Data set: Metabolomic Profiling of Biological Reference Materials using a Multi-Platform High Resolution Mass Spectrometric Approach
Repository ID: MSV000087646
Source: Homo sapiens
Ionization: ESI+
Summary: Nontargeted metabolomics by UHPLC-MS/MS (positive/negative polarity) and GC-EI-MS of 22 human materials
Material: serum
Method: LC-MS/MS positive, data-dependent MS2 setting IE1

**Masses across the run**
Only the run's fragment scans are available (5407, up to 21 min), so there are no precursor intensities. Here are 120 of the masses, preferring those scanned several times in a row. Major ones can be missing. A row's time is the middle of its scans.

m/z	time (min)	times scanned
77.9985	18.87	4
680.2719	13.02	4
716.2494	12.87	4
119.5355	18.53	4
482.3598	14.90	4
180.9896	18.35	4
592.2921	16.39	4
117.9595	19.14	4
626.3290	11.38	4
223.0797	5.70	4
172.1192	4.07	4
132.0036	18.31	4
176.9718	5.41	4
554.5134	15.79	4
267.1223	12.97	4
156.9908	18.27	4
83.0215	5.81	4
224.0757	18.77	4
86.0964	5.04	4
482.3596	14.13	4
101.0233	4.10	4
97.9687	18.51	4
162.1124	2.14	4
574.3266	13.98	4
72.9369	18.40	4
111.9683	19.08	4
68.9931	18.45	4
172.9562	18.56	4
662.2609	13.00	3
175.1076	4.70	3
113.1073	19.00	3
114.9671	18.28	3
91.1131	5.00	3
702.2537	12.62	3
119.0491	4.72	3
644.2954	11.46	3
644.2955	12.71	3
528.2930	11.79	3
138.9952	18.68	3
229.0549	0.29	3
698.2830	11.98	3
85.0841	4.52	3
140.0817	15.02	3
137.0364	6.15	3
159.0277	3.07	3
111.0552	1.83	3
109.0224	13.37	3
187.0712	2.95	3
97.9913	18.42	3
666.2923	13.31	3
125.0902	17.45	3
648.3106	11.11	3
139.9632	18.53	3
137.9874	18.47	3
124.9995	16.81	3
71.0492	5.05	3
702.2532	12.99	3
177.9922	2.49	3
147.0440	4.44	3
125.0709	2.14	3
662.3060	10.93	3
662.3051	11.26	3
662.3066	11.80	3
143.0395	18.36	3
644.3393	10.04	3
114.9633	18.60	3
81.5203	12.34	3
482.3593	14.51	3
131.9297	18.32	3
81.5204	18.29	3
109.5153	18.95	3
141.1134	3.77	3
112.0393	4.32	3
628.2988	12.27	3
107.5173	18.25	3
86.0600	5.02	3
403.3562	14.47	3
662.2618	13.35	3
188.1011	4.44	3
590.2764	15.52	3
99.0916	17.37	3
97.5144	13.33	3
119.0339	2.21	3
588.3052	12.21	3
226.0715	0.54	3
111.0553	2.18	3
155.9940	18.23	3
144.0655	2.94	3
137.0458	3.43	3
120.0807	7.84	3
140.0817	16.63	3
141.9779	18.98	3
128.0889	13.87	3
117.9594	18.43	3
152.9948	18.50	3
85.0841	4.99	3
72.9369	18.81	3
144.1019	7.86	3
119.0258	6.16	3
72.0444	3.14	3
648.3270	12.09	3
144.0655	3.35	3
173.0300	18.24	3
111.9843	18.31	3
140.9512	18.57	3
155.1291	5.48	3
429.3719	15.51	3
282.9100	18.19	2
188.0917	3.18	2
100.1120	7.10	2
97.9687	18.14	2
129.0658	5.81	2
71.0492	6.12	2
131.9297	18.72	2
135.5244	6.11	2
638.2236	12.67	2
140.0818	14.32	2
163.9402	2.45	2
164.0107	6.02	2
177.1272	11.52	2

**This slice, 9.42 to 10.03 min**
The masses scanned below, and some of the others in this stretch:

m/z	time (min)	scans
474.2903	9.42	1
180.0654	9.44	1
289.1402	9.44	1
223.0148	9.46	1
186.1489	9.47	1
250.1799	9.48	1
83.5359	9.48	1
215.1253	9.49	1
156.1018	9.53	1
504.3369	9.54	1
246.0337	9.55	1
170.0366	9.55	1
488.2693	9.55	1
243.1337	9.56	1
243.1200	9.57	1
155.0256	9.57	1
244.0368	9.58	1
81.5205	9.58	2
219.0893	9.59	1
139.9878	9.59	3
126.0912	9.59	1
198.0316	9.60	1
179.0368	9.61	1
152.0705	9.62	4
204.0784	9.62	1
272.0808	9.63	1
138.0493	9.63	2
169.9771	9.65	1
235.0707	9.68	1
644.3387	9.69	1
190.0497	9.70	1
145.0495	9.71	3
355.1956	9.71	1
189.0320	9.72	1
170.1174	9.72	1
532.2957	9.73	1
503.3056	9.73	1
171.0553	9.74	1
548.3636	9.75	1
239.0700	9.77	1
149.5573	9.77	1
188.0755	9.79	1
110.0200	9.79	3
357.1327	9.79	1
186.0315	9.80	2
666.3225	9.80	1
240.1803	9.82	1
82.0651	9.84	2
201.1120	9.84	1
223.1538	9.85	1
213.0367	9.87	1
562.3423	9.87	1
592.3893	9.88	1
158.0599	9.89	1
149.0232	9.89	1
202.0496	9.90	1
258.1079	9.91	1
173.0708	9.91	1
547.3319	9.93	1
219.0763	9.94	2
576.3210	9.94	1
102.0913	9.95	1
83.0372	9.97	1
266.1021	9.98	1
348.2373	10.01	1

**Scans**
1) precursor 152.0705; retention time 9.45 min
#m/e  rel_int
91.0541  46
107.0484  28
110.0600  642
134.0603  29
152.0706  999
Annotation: Ion formula C8H10NO2+; adduct and structure open. Estimated probability 1.00.
Assigned peaks:
- 91.0541: C7H7+ (CH3NO2 lost)
- 107.0484: C7H7O+ (CH3NO lost)
- 110.0600: C6H8NO+ (C2H2O lost)
- 134.0603: C8H8NO+ (H2O lost)
- 152.0706: C8H10NO2+ (precursor)

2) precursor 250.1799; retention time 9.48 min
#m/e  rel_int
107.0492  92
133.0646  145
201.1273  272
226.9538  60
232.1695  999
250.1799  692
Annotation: Tentatively N,O-Didesvenlafaxine, CNCC(c1ccc(O)cc1)C1(O)CCCCC1 (C15H23NO2, [M+H]+). Estimated probability 0.67.
Assigned peaks:
- 107.0492: C7H7O+
- 133.0646: C9H9O+
- 201.1273: C14H17O+
- 232.1695: C15H22NO+ (H2O lost)
- 250.1799: C15H24NO2+ (precursor)
Chance of each structure for C15H23NO2 [M+H]+:
- N,O-Didesvenlafaxine, CNCC(c1ccc(O)cc1)C1(O)CCCCC1, p=67%
- CNCC(O)c1ccc(O)c2c1CCC(C)(C)C2, p=3%
- other, p=30%

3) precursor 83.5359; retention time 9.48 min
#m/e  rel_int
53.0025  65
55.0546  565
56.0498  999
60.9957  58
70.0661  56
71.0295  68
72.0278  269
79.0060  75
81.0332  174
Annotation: Formula: undetermined. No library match.

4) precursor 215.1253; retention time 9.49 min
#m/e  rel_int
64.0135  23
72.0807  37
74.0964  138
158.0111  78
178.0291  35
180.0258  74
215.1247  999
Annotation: Fragments with one fitting formula: 74.0964 C4H12N+, 72.0807 C4H10N+. Formula: undetermined. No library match.

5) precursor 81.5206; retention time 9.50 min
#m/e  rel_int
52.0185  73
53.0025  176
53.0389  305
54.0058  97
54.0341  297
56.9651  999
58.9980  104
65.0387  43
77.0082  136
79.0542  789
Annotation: Formula: undetermined. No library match.

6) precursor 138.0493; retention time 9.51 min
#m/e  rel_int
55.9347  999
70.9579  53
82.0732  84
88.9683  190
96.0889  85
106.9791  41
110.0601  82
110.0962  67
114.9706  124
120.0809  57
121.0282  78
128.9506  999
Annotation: Formula: undetermined. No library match.

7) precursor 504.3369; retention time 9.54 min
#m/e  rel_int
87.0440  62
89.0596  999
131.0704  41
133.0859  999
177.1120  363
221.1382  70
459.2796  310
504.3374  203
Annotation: Tentatively CCOCCOCCOCCOCCOCCOCCOCCOCCOCCOCCO (C22H46O11, [M+NH4]+). Estimated probability 0.64. Class: Organooxygen compounds.
Assigned peaks:
- 87.0440: C4H7O2+
- 89.0596: C4H9O2+
- 131.0704: C6H11O3+
- 133.0859: C6H13O3+
- 177.1120: C8H17O4+
- 221.1382: C10H21O5+
- 459.2796: C20H43O11+ (C2H7N lost)
- 504.3374: C22H50NO11+ (precursor)
Chance of each structure for C22H46O11 [M+NH4]+:
- CCOCCOCCOCCOCCOCCOCCOCCOCCOCCOCCO, p=64%
- OCCOCCOCCOCCOCCCCOCCOCCOCCOCCOCCO, p=3%
- other, p=33%

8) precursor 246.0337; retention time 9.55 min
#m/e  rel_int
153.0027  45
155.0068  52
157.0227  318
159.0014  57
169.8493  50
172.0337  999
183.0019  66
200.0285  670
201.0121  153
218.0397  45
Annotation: Tentative composition C10H11ClNO4+. The selected precursor is its M+2 isotope peak.

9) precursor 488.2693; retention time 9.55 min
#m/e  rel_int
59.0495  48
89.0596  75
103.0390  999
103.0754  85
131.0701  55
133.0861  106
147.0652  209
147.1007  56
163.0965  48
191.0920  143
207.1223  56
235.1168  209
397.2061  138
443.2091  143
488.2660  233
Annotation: Likely formula C20H38O12 ([M+NH4]+, ion C20H42NO12+). Estimated probability 0.88. Class: Carboxylic acids and derivatives.
Assigned peaks:
- 59.0495: C3H7O+
- 89.0596: C4H9O2+
- 103.0390: C4H7O3+
- 103.0754: C5H11O2+
- 131.0701: C6H11O3+
- 133.0861: C6H13O3+
- 147.0652: C6H11O4+
- 147.1007: C7H15O3+
- 163.0965: C7H15O4+
- 191.0920: C8H15O5+
- 207.1223: C9H19O5+
- 235.1168: C10H19O6+
- 397.2061: C17H33O10+ (C3H9NO2 lost)
- 488.2660: C20H42NO12+ (precursor)
Chance of each structure for C20H38O12 [M+NH4]+:
- CCOC(=O)COCCOCCOCCOCCOCCOCCOCCOCC(=O)O (in silico), p=15%
- COC(=O)CCOCCOCCOCCOCCOCCOCCOCCOCC(=O)O, p=13%
- COC(=O)COCCOCCOCCOCCOCCOCCOCCOCC(=O)OC, p=4%
- CC(=O)OCCOCCOCCOCCOCCOCCOCCOCCOCC(=O)O, p=3%
- other, p=65%

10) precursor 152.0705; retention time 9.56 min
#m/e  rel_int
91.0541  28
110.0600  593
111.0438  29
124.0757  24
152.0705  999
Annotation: Ion formula C8H10NO2+; adduct and structure open. Estimated probability 1.00.
Assigned peaks:
- 91.0541: C7H7+ (CH3NO2 lost)
- 110.0600: C6H8NO+ (C2H2O lost)
- 111.0438: C6H7O2+ (C2H3N lost)
- 124.0757: C7H10NO+ (CO lost)
- 152.0705: C8H10NO2+ (precursor)

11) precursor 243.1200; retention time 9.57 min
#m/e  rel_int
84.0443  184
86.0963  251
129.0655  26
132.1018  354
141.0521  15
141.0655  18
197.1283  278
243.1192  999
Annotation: Fragments with one fitting formula: 132.1018 C6H14NO2+, 86.0963 C5H12N+, 84.0443 C4H6NO+. Commonly read as 86.0963 (leucine or isoleucine immonium), 84.0443 (glutamate or glutamine fragment), though other structures fit. Formula: undetermined. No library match.

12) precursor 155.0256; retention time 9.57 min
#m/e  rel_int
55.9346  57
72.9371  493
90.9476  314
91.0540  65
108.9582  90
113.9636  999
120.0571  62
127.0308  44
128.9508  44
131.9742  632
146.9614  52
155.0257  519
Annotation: Ion formula C8H8ClO+; adduct and structure open. May be an in-source fragment. Some main peaks are unassigned, so the spectrum may be mixed.

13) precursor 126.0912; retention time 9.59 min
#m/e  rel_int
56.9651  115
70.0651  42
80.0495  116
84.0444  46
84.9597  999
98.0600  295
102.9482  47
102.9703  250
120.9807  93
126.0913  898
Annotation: Ion formula C7H12NO+; adduct and structure open. This scan alone may not settle the call.

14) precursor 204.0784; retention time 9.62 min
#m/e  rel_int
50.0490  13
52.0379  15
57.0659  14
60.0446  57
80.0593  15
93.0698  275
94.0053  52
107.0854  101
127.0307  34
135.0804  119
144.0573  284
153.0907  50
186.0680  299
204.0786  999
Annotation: Tentative composition C9H15ClNO2+. Estimated probability 0.69.
Assigned peaks:
- 60.0446: C2H6NO+
- 93.0698: C7H9+
- 94.0053: C2H5ClNO+
- 107.0854: C8H11+ (CH4ClNO2 lost)
- 127.0307: C7H8Cl+ (C2H7NO2 lost)
- 135.0804: C9H11O+
- 144.0573: C7H11ClN+ (C2H4O2 lost)
- 153.0907: C9H13O2+ (H2ClN lost)
- 186.0680: C9H13ClNO+ (H2O lost)
- 204.0786: C9H15ClNO2+ (precursor)

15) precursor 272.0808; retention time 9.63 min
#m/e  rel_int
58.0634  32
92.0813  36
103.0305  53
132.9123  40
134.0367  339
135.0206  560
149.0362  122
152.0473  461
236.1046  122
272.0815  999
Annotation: Precursor loses HCl to 236.1046. Tentative formulas, best first: C8H20NO5P2+, score 0.15. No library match.

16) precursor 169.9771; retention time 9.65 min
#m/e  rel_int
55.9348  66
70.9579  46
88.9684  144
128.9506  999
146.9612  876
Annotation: Likely inorganic or metal-containing ion. Estimated probability 0.80.

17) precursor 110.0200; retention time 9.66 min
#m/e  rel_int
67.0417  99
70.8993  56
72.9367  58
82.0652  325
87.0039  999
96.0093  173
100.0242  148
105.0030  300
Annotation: Likely inorganic or metal-containing ion. This scan alone may not settle the call. Estimated probability 0.90.

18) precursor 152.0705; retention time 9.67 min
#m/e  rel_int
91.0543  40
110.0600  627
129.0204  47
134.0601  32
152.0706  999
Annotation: Ion formula C8H10NO2+; adduct and structure open. Estimated probability 1.00.
Assigned peaks:
- 91.0543: C7H7+ (CH3NO2 lost)
- 110.0600: C6H8NO+ (C2H2O lost)
- 134.0601: C8H8NO+ (H2O lost)
- 152.0706: C8H10NO2+ (precursor)

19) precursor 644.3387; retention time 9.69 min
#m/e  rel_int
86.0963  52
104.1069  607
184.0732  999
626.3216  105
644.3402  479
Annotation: Fragments with one fitting formula: 104.1069 C5H14NO+, 86.0963 C5H12N+. Commonly read as 104.1069 (choline), though other structures fit. Formula: undetermined. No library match.

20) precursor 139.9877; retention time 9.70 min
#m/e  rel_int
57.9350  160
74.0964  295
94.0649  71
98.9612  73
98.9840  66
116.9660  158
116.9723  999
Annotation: Likely inorganic or metal-containing ion. Estimated probability 0.80.

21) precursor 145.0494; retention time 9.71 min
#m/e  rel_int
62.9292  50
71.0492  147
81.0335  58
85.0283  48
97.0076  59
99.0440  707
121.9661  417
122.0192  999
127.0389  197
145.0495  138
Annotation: Ion formula C6H9O4+; adduct and structure open. May be an in-source fragment. Some main peaks are unassigned, so the spectrum may be mixed.

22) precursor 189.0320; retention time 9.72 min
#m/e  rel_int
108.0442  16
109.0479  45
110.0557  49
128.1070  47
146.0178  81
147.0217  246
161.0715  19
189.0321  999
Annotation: Precursor loses C2H2O to 147.0217. Fragments with one fitting formula: 108.0442 C6H6NO+. Formula: undetermined. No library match.

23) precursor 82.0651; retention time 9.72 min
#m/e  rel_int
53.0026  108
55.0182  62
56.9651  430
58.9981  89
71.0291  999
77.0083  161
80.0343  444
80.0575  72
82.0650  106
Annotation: Ion formula C5H8N+; adduct and structure open. Another ion of the same compound would help confirm this. Some main peaks are unassigned, so the spectrum may be mixed.

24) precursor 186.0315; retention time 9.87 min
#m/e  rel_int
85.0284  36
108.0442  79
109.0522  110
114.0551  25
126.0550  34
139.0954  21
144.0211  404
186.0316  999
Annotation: Likely formula C8H8ClNO2 ([M+H]+, ion C8H9ClNO2+). Estimated probability 0.98.
Assigned peaks:
- 85.0284: C4H5O2+
- 108.0442: C6H6NO+ (C2H3ClO lost)
- 109.0522: C6H7NO+•
- 114.0551: C5H8NO2+ (C3HCl lost)
- 126.0550: C6H8NO2+ (C2HCl lost)
- 144.0211: C6H7ClNO+ (C2H2O lost)
- 186.0316: C8H9ClNO2+ (precursor)
Chance of each structure for C8H8ClNO2 [M+H]+:
- N-(3-chloro-4-hydroxyphenyl)acetamide, CC(=O)Nc1ccc(O)c(Cl)c1, p=41%
- other, p=59%

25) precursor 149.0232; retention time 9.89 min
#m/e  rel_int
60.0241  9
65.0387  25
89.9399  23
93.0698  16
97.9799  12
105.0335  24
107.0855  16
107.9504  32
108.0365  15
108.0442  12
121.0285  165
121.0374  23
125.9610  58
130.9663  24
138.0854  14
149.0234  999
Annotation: Ion formula C8H5O3+; adduct and structure open. Estimated probability 0.98.
Assigned peaks:
- 65.0387: C5H5+ (C3O3 lost)
- 105.0335: C7H5O+ (CO2 lost)
- 121.0285: C7H5O2+ (CO lost)
- 149.0234: C8H5O3+ (precursor)

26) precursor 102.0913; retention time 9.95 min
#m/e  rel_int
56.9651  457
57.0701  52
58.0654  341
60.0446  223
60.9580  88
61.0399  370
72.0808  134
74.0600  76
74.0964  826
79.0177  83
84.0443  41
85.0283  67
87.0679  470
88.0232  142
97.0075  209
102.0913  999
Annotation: Ion formula C5H12NO+; adduct and structure open. Estimated probability 0.98.
Assigned peaks:
- 57.0701: C4H9+ (CH3NO lost)
- 58.0654: C3H8N+ (C2H4O lost)
- 60.0446: C2H6NO+ (C3H6 lost)
- 72.0808: C4H10N+ (CH2O lost)
- 74.0600: C3H8NO+ (C2H4 lost)
- 74.0964: C4H12N+ (CO lost)
- 102.0913: C5H12NO+ (precursor)

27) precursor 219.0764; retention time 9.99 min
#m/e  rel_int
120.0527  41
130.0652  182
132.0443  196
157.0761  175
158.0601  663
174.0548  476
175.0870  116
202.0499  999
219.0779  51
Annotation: Likely formula C11H10N2O3 ([M+H]+, ion C11H11N2O3+). Estimated probability 0.91.
Assigned peaks:
- 130.0652: C9H8N+ (C2H3NO3 lost)
- 132.0443: C8H6NO+ (C3H5NO2 lost)
- 157.0761: C10H9N2+ (CH2O3 lost)
- 158.0601: C10H8NO+ (CH3NO2 lost)
- 174.0548: C10H8NO2+ (CH3NO lost)
- 175.0870: C10H11N2O+ (CO2 lost)
- 202.0499: C11H8NO3+ (NH3 lost)
- 219.0779: C11H11N2O3+ (precursor)
Chance of each structure for C11H10N2O3 [M+H]+:
- 2-amino-3-(2-oxoindol-3-yl)propanoic acid, NC(CC1=c2ccccc2=NC1=O)C(=O)O, p=15%
- 2-amino-2-(4-oxo-1H-quinolin-3-yl)acetic acid, NC(C(=O)O)c1c[nH]c2ccccc2c1=O, p=5%
- 2-amino-3-(1H-indol-3-yl)-3-oxopropanoic acid, NC(C(=O)O)C(=O)c1c[nH]c2ccccc12, p=4%
- other, p=76%

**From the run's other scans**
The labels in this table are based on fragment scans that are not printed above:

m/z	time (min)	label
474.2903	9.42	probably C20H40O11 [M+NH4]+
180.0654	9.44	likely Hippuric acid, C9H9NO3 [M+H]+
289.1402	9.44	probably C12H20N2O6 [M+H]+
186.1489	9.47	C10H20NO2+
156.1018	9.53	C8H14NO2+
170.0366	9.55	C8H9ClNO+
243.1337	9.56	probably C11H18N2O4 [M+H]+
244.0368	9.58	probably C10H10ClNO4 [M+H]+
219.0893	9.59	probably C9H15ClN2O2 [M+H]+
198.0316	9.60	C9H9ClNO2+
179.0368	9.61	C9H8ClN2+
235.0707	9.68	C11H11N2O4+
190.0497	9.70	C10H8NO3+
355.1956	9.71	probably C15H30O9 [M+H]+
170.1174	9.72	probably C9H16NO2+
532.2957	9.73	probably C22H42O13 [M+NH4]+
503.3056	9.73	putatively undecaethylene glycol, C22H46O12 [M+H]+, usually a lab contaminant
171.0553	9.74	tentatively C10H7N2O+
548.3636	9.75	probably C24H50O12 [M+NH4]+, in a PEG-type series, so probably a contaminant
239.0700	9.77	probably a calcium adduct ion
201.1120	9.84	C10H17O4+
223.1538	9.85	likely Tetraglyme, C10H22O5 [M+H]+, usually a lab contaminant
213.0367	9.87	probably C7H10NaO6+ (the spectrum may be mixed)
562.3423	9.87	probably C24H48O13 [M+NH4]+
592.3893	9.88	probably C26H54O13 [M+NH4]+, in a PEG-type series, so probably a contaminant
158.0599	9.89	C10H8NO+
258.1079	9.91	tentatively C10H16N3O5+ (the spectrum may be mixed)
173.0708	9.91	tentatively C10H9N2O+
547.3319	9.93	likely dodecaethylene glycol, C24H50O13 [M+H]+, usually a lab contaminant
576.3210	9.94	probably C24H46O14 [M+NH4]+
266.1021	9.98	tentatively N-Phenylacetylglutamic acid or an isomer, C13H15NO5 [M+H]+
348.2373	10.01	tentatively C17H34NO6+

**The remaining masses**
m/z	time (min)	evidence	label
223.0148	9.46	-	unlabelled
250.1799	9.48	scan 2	tentatively N,O-Didesvenlafaxine, C15H23NO2 [M+H]+
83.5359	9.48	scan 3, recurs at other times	unlabelled (perhaps background, or a peak's tail)
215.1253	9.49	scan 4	unlabelled
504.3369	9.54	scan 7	tentatively CCOCCOCCOCCOCCOCCOCCOCCOCCOCCOCCO, C22H46O11 [M+NH4]+, usually a lab contaminant
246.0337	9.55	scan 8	perhaps an isotope peak of C10H11ClNO4+
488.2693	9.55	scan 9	probably C20H38O12 [M+NH4]+
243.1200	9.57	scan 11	unlabelled
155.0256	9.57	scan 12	probably C8H8ClO+ (the spectrum may be mixed)
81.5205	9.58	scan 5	unlabelled
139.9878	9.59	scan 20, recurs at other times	probably an inorganic or metal-containing ion (perhaps background, or a peak's tail)
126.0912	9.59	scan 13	probably C7H12NO+
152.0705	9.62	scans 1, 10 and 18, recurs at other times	C8H10NO2+ (perhaps background, or a peak's tail)
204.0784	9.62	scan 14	tentatively C9H15ClNO2+
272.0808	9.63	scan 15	unlabelled
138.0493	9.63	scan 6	unlabelled
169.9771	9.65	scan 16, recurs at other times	probably an inorganic or metal-containing ion (perhaps background, or a peak's tail)
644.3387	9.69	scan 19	unlabelled
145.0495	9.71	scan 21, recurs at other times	probably C6H9O4+ (the spectrum may be mixed) (perhaps background, or a peak's tail)
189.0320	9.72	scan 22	unlabelled
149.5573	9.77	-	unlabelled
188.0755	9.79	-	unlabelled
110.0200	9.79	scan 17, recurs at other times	probably an inorganic or metal-containing ion (perhaps background, or a peak's tail)
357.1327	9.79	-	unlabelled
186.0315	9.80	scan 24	probably C8H8ClNO2 [M+H]+
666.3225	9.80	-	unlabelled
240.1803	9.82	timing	probably [M+NH4]+ of the molecule that gives 223.1538 (likely Tetraglyme), usually a lab contaminant
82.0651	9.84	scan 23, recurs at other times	probably C5H8N+ (the spectrum may be mixed) (perhaps background, or a peak's tail)
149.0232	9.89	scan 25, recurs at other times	C8H5O3+ (perhaps background, or a peak's tail)
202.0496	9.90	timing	probably [M+H-NH3]+ of the molecule that gives 219.0763 (C11H10N2O3)
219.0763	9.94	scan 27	probably C11H10N2O3 [M+H]+
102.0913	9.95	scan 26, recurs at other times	C5H12NO+ (perhaps background, or a peak's tail)
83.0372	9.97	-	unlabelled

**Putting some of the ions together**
- At 9.85 min, 2 masses probably come from one molecule, likely Tetraglyme (C10H22O5), usually a lab contaminant: 223.1538 [M+H]+ and 240.1803 [M+NH4]+.
- At 9.94 min, 2 masses probably come from one molecule, C11H10N2O3: 219.0763 [M+H]+ and 202.0496 [M+H-NH3]+.